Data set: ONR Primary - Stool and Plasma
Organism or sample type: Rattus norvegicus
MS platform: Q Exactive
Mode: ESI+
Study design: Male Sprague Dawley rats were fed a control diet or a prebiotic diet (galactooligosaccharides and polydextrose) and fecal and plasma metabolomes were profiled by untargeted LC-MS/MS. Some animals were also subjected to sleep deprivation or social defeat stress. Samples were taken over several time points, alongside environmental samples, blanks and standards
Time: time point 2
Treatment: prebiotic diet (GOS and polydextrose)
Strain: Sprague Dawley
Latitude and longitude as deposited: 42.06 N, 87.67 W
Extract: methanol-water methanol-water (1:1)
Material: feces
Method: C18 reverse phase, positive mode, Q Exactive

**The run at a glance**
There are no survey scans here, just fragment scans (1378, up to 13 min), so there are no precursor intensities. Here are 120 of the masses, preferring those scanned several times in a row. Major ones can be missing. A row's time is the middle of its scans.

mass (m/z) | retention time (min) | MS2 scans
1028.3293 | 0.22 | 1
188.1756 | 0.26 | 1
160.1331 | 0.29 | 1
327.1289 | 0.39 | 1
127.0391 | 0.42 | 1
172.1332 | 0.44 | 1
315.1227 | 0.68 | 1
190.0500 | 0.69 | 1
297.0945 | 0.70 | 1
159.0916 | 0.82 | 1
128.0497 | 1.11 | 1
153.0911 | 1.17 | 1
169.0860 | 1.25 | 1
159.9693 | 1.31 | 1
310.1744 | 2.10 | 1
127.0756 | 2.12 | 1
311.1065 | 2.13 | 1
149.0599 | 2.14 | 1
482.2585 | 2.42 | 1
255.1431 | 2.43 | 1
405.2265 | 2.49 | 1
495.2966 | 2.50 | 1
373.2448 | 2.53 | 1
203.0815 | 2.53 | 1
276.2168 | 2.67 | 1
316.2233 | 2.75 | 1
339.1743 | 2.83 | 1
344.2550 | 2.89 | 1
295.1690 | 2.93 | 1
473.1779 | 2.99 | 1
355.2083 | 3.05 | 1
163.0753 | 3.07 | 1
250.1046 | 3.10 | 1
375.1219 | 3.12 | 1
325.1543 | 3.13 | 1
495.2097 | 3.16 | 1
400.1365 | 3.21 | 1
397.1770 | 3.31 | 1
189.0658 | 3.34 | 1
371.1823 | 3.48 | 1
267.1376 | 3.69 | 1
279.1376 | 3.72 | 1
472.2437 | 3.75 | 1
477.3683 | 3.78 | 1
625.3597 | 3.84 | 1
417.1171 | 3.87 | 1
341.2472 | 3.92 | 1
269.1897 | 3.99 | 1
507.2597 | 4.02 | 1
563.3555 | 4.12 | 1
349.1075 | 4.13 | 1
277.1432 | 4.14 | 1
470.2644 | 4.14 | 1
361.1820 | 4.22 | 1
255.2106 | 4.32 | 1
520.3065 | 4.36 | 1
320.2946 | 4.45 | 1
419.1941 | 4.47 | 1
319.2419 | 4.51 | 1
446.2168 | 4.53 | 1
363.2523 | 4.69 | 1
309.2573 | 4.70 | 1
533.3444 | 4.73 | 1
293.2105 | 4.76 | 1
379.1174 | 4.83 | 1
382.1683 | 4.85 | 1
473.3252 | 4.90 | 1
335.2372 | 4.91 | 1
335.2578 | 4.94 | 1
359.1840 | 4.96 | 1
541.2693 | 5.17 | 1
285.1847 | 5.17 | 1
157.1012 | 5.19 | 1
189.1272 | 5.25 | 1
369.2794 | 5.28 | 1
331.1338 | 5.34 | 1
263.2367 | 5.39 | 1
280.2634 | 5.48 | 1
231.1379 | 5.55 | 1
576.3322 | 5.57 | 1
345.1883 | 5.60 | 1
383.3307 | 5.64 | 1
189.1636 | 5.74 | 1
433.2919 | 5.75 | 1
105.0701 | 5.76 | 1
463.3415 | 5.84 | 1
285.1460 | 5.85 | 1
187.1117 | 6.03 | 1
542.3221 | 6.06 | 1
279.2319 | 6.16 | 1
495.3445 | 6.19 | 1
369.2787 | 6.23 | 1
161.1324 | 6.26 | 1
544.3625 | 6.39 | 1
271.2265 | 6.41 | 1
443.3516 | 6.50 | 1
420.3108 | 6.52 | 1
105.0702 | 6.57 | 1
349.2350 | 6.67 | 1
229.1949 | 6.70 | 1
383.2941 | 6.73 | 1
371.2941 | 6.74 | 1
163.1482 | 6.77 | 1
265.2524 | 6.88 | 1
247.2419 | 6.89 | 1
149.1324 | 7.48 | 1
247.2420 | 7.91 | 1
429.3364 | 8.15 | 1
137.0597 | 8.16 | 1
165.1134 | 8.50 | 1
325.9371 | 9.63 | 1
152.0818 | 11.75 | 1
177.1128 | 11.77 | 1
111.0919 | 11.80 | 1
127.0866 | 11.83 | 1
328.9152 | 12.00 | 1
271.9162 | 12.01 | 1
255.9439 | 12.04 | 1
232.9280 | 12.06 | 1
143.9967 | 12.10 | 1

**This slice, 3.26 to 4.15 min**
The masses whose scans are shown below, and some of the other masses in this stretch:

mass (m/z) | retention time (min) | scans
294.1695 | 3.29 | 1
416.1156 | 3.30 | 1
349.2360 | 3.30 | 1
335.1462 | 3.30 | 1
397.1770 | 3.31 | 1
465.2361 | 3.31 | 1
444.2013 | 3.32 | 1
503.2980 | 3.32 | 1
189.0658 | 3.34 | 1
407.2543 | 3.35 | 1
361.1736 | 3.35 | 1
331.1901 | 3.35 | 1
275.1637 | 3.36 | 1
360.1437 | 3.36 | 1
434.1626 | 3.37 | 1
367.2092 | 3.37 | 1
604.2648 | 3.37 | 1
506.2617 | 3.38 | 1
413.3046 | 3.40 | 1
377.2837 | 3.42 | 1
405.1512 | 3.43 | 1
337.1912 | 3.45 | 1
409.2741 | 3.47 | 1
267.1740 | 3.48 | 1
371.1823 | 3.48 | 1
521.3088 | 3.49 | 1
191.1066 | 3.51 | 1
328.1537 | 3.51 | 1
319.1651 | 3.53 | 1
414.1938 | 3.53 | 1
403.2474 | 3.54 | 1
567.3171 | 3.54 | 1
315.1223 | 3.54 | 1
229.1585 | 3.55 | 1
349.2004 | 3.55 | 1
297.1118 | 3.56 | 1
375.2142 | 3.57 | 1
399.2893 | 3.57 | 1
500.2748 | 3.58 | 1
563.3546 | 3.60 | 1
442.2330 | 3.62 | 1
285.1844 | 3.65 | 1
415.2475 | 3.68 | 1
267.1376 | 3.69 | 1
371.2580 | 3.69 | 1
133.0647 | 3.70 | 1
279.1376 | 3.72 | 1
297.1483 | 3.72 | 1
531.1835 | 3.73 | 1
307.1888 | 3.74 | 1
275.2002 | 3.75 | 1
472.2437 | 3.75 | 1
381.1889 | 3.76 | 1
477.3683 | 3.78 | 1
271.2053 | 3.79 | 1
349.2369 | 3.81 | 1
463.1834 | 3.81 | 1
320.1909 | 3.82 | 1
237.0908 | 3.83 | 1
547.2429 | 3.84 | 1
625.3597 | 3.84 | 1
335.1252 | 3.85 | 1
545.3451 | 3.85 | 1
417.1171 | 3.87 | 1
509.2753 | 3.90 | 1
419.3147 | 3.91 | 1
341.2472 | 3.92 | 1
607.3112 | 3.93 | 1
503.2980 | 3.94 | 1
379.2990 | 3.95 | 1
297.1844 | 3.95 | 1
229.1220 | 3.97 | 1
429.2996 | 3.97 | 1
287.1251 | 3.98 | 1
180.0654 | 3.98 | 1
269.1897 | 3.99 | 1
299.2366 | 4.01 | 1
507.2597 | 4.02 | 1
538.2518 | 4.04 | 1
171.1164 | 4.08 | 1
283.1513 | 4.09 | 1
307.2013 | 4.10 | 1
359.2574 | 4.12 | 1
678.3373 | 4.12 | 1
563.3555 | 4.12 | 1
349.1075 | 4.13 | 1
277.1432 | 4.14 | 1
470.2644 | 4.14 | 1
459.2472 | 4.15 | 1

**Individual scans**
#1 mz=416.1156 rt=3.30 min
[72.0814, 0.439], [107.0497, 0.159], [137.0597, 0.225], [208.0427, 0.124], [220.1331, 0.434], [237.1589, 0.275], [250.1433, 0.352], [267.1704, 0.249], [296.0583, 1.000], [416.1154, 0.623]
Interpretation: By mass alone: 107.0497 C7H7O+, 72.0814 C4H10N+. Candidate ion formulas, none certain: C21H22NO6S+, score 0.27. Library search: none.

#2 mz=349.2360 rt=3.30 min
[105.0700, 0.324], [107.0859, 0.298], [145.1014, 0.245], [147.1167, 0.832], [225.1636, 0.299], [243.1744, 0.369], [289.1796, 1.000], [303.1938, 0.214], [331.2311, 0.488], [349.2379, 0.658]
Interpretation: [M+H]+ of C21H32O4; best candidate, uncertain: Alfadolone, CC12CC(=O)C3C(CCC4CC(O)CCC43C)C1CCC2C(=O)CO.
Ranked candidates for C21H32O4 [M+H]+:
  Alfadolone, CC12CC(=O)C3C(CCC4CC(O)CCC43C)C1CCC2C(=O)CO: 0.51
  CC(=O)C1(O)CCC2C3CCC4CC(O)CCC4(C)C3C(=O)CC21C: 0.10
  CC(=O)C1CCC2C3CCC4CC(O)C(O)CC4(C)C3C(=O)CC12C: 0.08
  CC(=O)C1(O)CCC2C3CC(=O)C4CC(O)CCC4(C)C3CCC21C: 0.05
  CC1(O)OC2OC3CC24C(CCC14)C1CCC2CC(O)CCC2(C)C31: 0.04
  none of these: 0.22
Assigned peaks:
  349.2379 = precursor
  289.1796 = C18H25O3+ loss of C3H8O
  243.1744 = C17H23O+
  147.1167 = C11H15+
  145.1014 = C11H13+
  107.0859 = C8H11+
  105.0700 = C8H9+

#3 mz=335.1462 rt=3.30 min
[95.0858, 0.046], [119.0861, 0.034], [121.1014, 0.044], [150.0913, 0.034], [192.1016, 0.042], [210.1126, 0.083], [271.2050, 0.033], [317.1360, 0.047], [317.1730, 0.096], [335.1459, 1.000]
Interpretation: Precursor loses H2O to 317.1360. By mass alone: 150.0913 C9H12NO+, 121.1014 C9H13+, 119.0861 C9H11+, 95.0858 C7H11+. No confident formula. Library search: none.

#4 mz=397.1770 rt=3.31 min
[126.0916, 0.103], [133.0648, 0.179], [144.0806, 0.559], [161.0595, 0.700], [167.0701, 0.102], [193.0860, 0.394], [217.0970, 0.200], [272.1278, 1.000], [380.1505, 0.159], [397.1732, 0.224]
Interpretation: Precursor loses NH3 to 380.1505. By mass alone: 144.0806 C10H10N+, 126.0916 C7H12NO+. Candidate ion formulas, none certain: C22H25N2O5+, score 0.24. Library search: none.

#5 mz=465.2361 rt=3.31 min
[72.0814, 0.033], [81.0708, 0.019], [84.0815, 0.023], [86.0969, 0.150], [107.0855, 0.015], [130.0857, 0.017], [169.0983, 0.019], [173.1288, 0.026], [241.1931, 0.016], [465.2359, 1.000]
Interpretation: C25H34N2NaO5+; most likely C25H34N2O5 as [M+Na]+. No structure assigned. Another ion of the same compound would help confirm this.
Assigned peaks:
  465.2359 = precursor
  173.1288 = C8H17N2O2+
  130.0857 = C6H12NO2+
  107.0855 = C8H11+
  86.0969 = C5H12N+
  84.0815 = C5H10N+
  81.0708 = C6H9+
  72.0814 = C4H10N+

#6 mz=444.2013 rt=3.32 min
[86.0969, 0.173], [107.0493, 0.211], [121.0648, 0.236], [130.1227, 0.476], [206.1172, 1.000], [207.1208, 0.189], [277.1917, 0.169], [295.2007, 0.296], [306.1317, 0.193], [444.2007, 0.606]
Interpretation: By mass alone: 130.1227 C7H16NO+, 121.0648 C8H9O+, 107.0493 C7H7O+, 86.0969 C5H12N+. No confident formula. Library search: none.

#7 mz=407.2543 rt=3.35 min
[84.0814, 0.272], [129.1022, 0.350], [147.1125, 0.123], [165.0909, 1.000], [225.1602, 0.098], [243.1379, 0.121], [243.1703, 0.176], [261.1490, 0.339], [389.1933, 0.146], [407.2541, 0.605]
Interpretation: C22H35N2O5+; most likely C22H34N2O5 as [M+H]+. No structure assigned.
Ranked candidates for C22H34N2O5 [M+H]+:
  Cc1c(C)c2c(c(C)c1O)CCC(C)(CCC(=O)NC(CCCCN)C(=O)O)O2 (in silico): 0.17
  Cc1c(C)c2c(c(C)c1O)CCC(C)(CCC(=O)NCCCCC(N)C(=O)O)O2 (in silico): 0.05
  none of these: 0.78
Assigned peaks:
  407.2541 = precursor
  261.1490 = C16H21O3+
  243.1703 = C12H23N2O3+
  243.1379 = C16H19O2+
  225.1602 = C12H21N2O2+
  165.0909 = C10H13O2+
  147.1125 = C6H15N2O2+
  129.1022 = C6H13N2O+
  84.0814 = C5H10N+

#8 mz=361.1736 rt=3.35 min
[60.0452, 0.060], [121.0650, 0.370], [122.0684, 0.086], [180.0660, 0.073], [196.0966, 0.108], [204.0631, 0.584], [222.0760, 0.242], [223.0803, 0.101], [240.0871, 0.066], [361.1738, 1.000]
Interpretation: Ion formula probably C17H26N2NaO5+. A better scan would help confirm this.
Assigned peaks:
  361.1738 = precursor
  240.0871 = C11H14NO5+
  222.0760 = C11H12NO4+
  204.0631 = C9H11NNaO3+
  196.0966 = C10H14NO3+
  180.0660 = C9H10NO3+
  121.0650 = C8H9O+
  60.0452 = C2H6NO+

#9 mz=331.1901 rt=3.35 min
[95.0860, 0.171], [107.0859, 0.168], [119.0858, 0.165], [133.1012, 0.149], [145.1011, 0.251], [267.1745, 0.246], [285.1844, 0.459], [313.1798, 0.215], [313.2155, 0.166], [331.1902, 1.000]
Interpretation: Precursor loses H2O to 313.1798, CH2O2 to 285.1844, CH2O2 + H2O to 267.1745. By mass alone: 145.1011 C11H13+, 133.1012 C10H13+, 119.0858 C9H11+, 107.0859 C8H11+, 95.0860 C7H11+. No confident formula. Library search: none.

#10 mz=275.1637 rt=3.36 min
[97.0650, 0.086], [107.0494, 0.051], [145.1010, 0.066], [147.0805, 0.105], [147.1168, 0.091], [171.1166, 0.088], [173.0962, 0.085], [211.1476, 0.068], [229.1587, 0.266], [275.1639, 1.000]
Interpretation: Tentatively CC12CCCC3(OC1=O)C2CC=C1CC(=O)CCC13C or a related isomer (C17H22O3, [M+H]+).
Ranked candidates for C17H22O3 [M+H]+:
  CC12CCCC3(OC1=O)C2CC=C1CC(=O)CCC13C: 0.19
  CC1(C(=O)O)CCCC2(C)C3=CC(=O)CCC3=CCC12: 0.07
  CC12CCC(=O)C=C1CCC1C2=CCCC1(C)C(=O)O: 0.06
  CC1C(=O)CCC2(C)C1=CCC1(C(=O)O)CCCC=C21: 0.05
  none of these: 0.63
Assigned peaks:
  275.1639 = precursor
  229.1587 = C16H21O+ loss of CH2O2
  211.1476 = C16H19+ loss of CH2O2 + H2O
  173.0962 = C12H13O+
  171.1166 = C13H15+
  147.1168 = C11H15+
  147.0805 = C10H11O+
  145.1010 = C11H13+
  107.0494 = C7H7O+
  97.0650 = C6H9O+

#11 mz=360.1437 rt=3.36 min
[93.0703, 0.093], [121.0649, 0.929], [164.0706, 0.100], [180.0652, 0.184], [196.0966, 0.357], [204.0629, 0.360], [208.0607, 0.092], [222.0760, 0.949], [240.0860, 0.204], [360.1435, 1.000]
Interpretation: Ion formula probably C19H22NO6+.
Assigned peaks:
  360.1435 = precursor
  240.0860 = C11H14NO5+
  222.0760 = C11H12NO4+
  208.0607 = C10H10NO4+
  196.0966 = C10H14NO3+
  180.0652 = C9H10NO3+
  164.0706 = C9H10NO2+
  121.0649 = C8H9O+
  93.0703 = C7H9+

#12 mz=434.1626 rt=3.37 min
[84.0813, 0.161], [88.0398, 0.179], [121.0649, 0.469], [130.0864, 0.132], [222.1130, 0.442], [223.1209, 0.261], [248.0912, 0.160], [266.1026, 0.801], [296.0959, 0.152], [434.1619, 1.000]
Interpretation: Candidate ion formulas, none certain: C22H28NO6S+, score 0.80. Assuming C22H28NO6S+: fragment formulas: 296.0959 C14H18NO4S+, 266.1026 C13H16NO5+, 248.0912 C13H14NO4+, 222.1130 C12H16NO3+, 130.0864 C6H12NO2+, 121.0649 C8H9O+, 88.0398 C3H6NO2+, 84.0813 C5H10N+. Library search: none.

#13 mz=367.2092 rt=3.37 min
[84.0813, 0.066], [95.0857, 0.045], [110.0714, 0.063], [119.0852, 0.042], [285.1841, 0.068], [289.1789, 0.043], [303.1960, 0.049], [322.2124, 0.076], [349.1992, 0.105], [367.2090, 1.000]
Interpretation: Precursor loses H2O to 349.1992. By mass alone: 119.0852 C9H11+, 110.0714 C5H8N3+, 95.0857 C7H11+, 84.0813 C5H10N+. No confident formula. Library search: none.

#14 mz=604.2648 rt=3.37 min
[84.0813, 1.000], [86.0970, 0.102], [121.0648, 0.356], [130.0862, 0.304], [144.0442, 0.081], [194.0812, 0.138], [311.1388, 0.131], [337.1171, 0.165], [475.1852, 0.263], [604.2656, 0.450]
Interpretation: By mass alone: 130.0862 C6H12NO2+, 121.0648 C8H9O+, 86.0970 C5H12N+, 84.0813 C5H10N+. Candidate ion formulas, none certain: C33H38N3O8+, score 0.21. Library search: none.

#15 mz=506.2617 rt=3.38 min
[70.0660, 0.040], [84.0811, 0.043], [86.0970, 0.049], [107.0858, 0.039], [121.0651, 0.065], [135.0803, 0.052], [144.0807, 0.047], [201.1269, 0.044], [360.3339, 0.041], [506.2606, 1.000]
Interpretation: [M+Na]+ of C27H37N3O5; best candidate, uncertain: CC(=O)NCCCCN(CCCNC(=O)CCc1ccc(O)cc1)C(=O)CCc1ccc(O)cc1. Another ion of the same compound would help confirm this.
Assigned peaks:
  506.2606 = precursor
  201.1269 = C14H17O+
  144.0807 = C10H10N+
  135.0803 = C9H11O+
  121.0651 = C8H9O+
  107.0858 = C8H11+
  86.0970 = C5H12N+
  84.0811 = C5H10N+
  70.0660 = C4H8N+

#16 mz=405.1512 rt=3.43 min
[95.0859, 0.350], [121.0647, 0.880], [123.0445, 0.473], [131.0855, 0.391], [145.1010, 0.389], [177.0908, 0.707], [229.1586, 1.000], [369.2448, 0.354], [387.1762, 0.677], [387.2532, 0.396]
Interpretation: By mass alone: 145.1010 C11H13+, 131.0855 C10H11+, 123.0445 C7H7O2+, 121.0647 C8H9O+, 95.0859 C7H11+. Candidate ion formulas, none certain: C19H26NaO8+, score 0.13. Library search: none.

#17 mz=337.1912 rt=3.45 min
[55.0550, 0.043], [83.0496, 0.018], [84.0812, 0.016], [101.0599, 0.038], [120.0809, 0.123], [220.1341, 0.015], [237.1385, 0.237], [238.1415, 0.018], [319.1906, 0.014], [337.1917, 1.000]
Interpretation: Ion formula probably C21H25N2O2+.
Assigned peaks:
  337.1917 = precursor
  237.1385 = C16H17N2+
  220.1341 = C13H18NO2+
  120.0809 = C8H10N+
  101.0599 = C5H9O2+
  84.0812 = C5H10N+
  83.0496 = C5H7O+
  55.0550 = C4H7+

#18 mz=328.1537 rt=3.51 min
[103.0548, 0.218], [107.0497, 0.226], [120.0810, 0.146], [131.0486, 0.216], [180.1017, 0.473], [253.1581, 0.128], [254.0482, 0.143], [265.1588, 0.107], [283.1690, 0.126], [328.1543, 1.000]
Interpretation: C19H22NO4+; most likely C19H21NO4 as [M+H]+. No structure assigned.
Assigned peaks:
  328.1543 = precursor
  253.1581 = C18H21O+ loss of CHNO3
  180.1017 = C10H14NO2+
  131.0486 = C9H7O+
  120.0810 = C8H10N+
  107.0497 = C7H7O+
  103.0548 = C8H7+

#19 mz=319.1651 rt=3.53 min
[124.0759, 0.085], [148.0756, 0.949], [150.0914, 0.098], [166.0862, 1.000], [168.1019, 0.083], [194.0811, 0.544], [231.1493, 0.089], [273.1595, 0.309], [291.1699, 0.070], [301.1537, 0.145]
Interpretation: C17H23N2O4+; most likely C17H22N2O4 as [M+H]+. No structure assigned.
Assigned peaks:
  291.1699 = C16H23N2O3+ loss of CO
  273.1595 = C16H21N2O2+ loss of CH2O2
  231.1493 = C14H19N2O+ loss of C3H4O3
  194.0811 = C10H12NO3+
  168.1019 = C9H14NO2+
  166.0862 = C9H12NO2+
  150.0914 = C9H12NO+
  148.0756 = C9H10NO+
  124.0759 = C7H10NO+

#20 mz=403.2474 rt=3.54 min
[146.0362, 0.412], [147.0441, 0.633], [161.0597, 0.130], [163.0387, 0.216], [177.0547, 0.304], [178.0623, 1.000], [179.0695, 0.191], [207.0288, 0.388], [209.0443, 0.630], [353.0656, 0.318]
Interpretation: Composition C24H35O5+; not identified further.
Assigned peaks:
  209.0443 = C10H9O5+
  207.0288 = C10H7O5+
  178.0623 = C10H10O3+•
  177.0547 = C10H9O3+
  163.0387 = C9H7O3+
  161.0597 = C10H9O2+
  147.0441 = C9H7O2+
  146.0362 = C9H6O2+•

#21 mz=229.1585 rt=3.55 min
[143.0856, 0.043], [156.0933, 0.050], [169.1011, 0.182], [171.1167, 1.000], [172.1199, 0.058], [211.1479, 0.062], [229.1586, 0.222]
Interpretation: Composition C16H21O+; not identified further.
Assigned peaks:
  229.1586 = precursor
  211.1479 = C16H19+ loss of H2O
  171.1167 = C13H15+ loss of C3H6O
  169.1011 = C13H13+ loss of C3H8O
  143.0856 = C11H11+ loss of C5H10O

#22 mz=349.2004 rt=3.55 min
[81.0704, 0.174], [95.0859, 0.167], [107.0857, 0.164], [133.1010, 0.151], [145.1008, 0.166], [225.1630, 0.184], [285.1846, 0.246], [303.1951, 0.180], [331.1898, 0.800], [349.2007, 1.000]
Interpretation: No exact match. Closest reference: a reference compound, CC1(C(=O)O)CCCC2(C)C1CCC13CC(CCC21)C1(CO)OC31 ([M+H-H2O]+ 317.2111), shifted by +31.9898 (+O2). 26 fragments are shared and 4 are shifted. That gives C20H29O5+. Treat the relationship as a lead only.
Assigned peaks:
  349.2007 = precursor
  331.1898 = C20H27O4+ loss of H2O
  303.1951 = C19H27O3+ loss of CH2O2
  285.1846 = C19H25O2+ loss of CH2O2 + H2O
  145.1008 = C11H13+
  133.1010 = C10H13+
  107.0857 = C8H11+
  95.0859 = C7H11+
  81.0704 = C6H9+

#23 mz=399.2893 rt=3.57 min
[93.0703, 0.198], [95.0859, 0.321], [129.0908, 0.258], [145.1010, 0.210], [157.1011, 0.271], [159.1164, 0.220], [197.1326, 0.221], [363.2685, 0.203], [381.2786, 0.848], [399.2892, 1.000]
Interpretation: Composition C26H39O3+; not identified further. Likely class: Steroids and steroid derivatives.
Assigned peaks:
  399.2892 = precursor
  381.2786 = C26H37O2+ loss of H2O
  363.2685 = C26H35O+ loss of 2 H2O
  197.1326 = C15H17+
  159.1164 = C12H15+
  157.1011 = C12H13+
  145.1010 = C11H13+
  129.0908 = C7H13O2+
  95.0859 = C7H11+
  93.0703 = C7H9+

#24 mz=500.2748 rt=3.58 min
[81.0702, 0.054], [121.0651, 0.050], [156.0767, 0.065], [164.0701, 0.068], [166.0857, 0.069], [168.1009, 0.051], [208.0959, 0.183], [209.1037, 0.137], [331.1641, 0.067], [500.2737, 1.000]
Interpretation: By mass alone: 156.0767 C6H10N3O2+, 121.0651 C8H9O+, 81.0702 C6H9+. No confident formula. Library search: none.

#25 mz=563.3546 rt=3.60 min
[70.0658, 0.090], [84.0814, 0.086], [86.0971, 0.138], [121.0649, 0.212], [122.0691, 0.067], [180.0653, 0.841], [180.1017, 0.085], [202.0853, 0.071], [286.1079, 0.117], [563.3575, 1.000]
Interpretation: By mass alone: 121.0649 C8H9O+, 86.0971 C5H12N+, 84.0814 C5H10N+, 70.0658 C4H8N+. No confident formula. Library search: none.

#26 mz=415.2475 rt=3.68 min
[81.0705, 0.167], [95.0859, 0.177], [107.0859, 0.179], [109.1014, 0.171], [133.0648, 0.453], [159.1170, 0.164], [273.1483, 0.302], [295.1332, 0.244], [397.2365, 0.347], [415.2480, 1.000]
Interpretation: Level 4: C25H35O5+.
Assigned peaks:
  415.2480 = precursor
  397.2365 = C25H33O4+ loss of H2O
  273.1483 = C17H21O3+
  159.1170 = C12H15+
  133.0648 = C9H9O+
  109.1014 = C8H13+
  107.0859 = C8H11+
  95.0859 = C7H11+
  81.0705 = C6H9+

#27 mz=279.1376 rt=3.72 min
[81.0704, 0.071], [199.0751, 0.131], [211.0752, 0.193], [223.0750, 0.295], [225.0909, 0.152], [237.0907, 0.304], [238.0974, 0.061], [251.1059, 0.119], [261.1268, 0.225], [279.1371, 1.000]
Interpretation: Composition C19H19O2+; not identified further.
Ranked candidates for C19H18O2 [M+H]+:
  Oc1ccc2cc1-c1cc(ccc1O)CCC=CC=CC2: 0.10
  none of these: 0.90
Assigned peaks:
  279.1371 = precursor
  261.1268 = C19H17O+ loss of H2O
  237.0907 = C16H13O2+ loss of C3H6
  225.0909 = C15H13O2+ loss of C4H6
  223.0750 = C15H11O2+ loss of C4H8
  211.0752 = C14H11O2+ loss of C5H8
  199.0751 = C13H11O2+ loss of C6H8
  81.0704 = C6H9+

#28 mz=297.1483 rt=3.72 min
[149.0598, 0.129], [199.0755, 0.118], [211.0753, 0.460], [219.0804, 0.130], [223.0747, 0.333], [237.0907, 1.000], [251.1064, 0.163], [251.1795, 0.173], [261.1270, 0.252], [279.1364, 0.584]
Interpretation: C19H21O3+; most likely C19H20O3 as [M+H]+. No structure assigned.
Assigned peaks:
  261.1270 = C19H17O+ loss of 2 H2O
  251.1064 = C17H15O2+ loss of C2H6O
  237.0907 = C16H13O2+ loss of C3H8O
  223.0747 = C15H11O2+ loss of C4H10O
  219.0804 = C16H11O+
  211.0753 = C14H11O2+ loss of C5H10O
  199.0755 = C13H11O2+ loss of C6H10O
  149.0598 = C9H9O2+

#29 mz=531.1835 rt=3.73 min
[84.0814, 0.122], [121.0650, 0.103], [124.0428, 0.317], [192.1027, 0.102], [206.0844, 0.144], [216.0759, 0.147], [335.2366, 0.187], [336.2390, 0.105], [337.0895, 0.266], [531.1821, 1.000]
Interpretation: By mass alone: 121.0650 C8H9O+, 84.0814 C5H10N+. No confident formula. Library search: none.

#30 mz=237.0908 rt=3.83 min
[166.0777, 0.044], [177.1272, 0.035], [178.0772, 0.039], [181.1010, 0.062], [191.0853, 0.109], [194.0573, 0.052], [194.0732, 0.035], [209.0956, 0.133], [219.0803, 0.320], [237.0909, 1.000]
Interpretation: Composition C16H13O2+; not identified further.
Assigned peaks:
  237.0909 = precursor
  219.0803 = C16H11O+ loss of H2O
  209.0956 = C15H13O+ loss of CO
  194.0732 = C14H10O+•
  191.0853 = C15H11+ loss of CH2O2
  181.1010 = C14H13+ loss of C2O2
  178.0772 = C14H10+•
  166.0777 = C13H10+•

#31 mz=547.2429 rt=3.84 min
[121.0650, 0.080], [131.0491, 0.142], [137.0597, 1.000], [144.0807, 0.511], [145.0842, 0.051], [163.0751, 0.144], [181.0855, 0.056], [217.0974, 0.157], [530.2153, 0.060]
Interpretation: By mass alone: 144.0807 C10H10N+, 121.0650 C8H9O+. Candidate ion formulas, none certain: C23H39N4O9S+, score 0.39. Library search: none.

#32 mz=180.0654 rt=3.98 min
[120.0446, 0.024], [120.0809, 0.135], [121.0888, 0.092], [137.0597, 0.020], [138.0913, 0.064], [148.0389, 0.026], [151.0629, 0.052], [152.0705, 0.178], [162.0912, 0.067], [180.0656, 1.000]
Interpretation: C9H10NO3+; most likely C9H9NO3 as [M+H]+. No structure assigned.
Assigned peaks:
  180.0656 = precursor
  152.0705 = C8H10NO2+ loss of CO
  151.0629 = C8H9NO2+•
  148.0389 = C8H6NO2+ loss of CH4O
  137.0597 = C8H9O2+ loss of HNCO
  120.0446 = C7H6NO+ loss of C2H4O2

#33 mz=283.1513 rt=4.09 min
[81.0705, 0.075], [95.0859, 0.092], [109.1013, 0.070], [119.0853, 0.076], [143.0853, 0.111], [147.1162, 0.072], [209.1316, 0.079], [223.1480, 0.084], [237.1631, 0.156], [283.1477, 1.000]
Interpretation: By mass alone: 143.0853 C11H11+, 119.0853 C9H11+, 109.1013 C8H13+, 95.0859 C7H11+, 81.0705 C6H9+. No confident formula. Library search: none.

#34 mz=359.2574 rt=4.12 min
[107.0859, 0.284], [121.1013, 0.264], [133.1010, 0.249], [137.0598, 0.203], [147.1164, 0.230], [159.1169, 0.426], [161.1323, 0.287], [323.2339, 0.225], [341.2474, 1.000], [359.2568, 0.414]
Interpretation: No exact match. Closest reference: a known compound, CC(CCC(=O)O)C1CCC2C3C(O)CC4CC(=O)CCC4(C)C3CCC12C ([M+H-H2O]+ 373.2737), shifted by -14.0157 (-CH2). 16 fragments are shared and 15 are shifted. Ion formula C23H35O3+. The link is tentative.
Assigned peaks:
  359.2568 = precursor
  341.2474 = C23H33O2+ loss of H2O
  161.1323 = C12H17+
  159.1169 = C12H15+
  147.1164 = C11H15+
  133.1010 = C10H13+
  121.1013 = C9H13+
  107.0859 = C8H11+

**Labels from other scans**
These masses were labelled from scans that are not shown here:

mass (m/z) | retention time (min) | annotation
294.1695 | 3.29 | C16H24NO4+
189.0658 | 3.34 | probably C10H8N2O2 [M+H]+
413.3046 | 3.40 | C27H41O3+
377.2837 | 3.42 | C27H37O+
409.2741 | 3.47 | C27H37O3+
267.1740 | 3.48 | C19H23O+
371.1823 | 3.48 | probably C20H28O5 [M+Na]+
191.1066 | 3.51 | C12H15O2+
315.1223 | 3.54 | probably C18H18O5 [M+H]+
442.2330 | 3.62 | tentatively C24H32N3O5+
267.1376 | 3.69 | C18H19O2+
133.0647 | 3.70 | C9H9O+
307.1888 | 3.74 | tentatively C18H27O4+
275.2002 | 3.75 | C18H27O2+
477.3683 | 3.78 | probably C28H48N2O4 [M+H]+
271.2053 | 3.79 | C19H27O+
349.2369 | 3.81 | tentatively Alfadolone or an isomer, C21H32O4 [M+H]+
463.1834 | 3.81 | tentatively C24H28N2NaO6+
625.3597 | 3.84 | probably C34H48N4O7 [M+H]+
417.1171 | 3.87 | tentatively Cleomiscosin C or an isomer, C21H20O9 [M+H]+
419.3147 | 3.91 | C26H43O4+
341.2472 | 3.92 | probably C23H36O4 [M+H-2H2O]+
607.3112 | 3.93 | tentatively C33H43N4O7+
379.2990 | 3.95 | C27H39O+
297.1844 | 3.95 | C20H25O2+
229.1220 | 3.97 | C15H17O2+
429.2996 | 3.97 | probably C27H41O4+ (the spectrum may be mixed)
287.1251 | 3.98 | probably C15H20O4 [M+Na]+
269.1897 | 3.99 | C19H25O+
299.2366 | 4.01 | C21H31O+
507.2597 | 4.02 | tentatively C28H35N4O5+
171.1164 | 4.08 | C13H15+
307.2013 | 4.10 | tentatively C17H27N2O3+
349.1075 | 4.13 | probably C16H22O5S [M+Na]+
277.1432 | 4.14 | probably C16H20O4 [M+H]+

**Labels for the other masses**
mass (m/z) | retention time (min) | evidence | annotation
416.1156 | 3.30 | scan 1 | unknown
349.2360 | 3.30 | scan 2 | tentatively Alfadolone, C21H32O4 [M+H]+
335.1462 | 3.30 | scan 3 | unknown
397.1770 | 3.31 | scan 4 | unknown
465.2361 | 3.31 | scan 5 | probably C25H34N2O5 [M+Na]+
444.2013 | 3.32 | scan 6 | unknown
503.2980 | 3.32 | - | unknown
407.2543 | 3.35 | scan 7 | probably C22H34N2O5 [M+H]+
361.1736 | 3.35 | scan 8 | tentatively C17H26N2NaO5+
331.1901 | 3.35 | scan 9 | unknown
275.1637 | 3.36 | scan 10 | tentatively CC12CCCC3(OC1=O)C2CC=C1CC(=O)CCC13C or an isomer, C17H22O3 [M+H]+
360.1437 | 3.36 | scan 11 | tentatively C19H22NO6+
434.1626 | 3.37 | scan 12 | unknown
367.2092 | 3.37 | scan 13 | unknown
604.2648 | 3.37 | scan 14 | unknown
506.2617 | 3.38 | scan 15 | tentatively CC(=O)NCCCCN(CCCNC(=O)CCc1ccc(O)cc1)C(=O)CCc1ccc(O)cc1, C27H37N3O5 [M+Na]+
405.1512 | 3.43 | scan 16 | unknown
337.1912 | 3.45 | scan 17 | tentatively C21H25N2O2+
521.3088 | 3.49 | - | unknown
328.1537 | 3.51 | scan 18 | probably C19H21NO4 [M+H]+
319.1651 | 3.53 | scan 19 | probably C17H22N2O4 [M+H]+
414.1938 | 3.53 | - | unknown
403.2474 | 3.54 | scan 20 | C24H35O5+
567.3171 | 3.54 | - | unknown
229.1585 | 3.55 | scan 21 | C16H21O+
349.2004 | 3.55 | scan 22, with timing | probably [M+H]+ of the molecule that gives 371.1823 (C20H28O5)
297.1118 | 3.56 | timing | probably [M+H-H2O]+ of the molecule that gives 315.1223 (C18H18O5)
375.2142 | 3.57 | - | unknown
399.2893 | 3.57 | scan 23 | C26H39O3+
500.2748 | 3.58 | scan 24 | unknown
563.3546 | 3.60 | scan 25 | unknown
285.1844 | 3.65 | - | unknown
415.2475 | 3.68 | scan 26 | C25H35O5+
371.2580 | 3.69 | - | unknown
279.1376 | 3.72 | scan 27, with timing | probably [M+H-H2O]+ of the molecule that gives 297.1483 (C19H20O3)
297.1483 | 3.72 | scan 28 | probably C19H20O3 [M+H]+
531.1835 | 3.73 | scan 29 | unknown
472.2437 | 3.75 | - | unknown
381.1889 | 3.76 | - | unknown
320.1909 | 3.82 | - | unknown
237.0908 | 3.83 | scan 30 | C16H13O2+
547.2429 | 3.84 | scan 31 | unknown
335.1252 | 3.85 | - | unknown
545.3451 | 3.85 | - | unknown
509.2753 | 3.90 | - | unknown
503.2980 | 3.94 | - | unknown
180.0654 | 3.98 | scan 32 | probably C9H9NO3 [M+H]+
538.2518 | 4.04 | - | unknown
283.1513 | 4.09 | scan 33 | unknown
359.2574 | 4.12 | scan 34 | C23H35O3+
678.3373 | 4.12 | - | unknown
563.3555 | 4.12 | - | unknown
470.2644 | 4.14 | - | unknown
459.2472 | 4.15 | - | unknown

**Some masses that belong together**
- At 3.48 min, 2 masses probably come from one molecule, C20H28O5: 371.1823 [M+Na]+ and 349.2004 [M+H]+.
- At 3.54 min, 2 masses probably come from one molecule, C18H18O5: 315.1223 [M+H]+ and 297.1118 [M+H-H2O]+.
- At 3.72 min, 2 masses probably come from one molecule, C19H20O3: 297.1483 [M+H]+ and 279.1376 [M+H-H2O]+.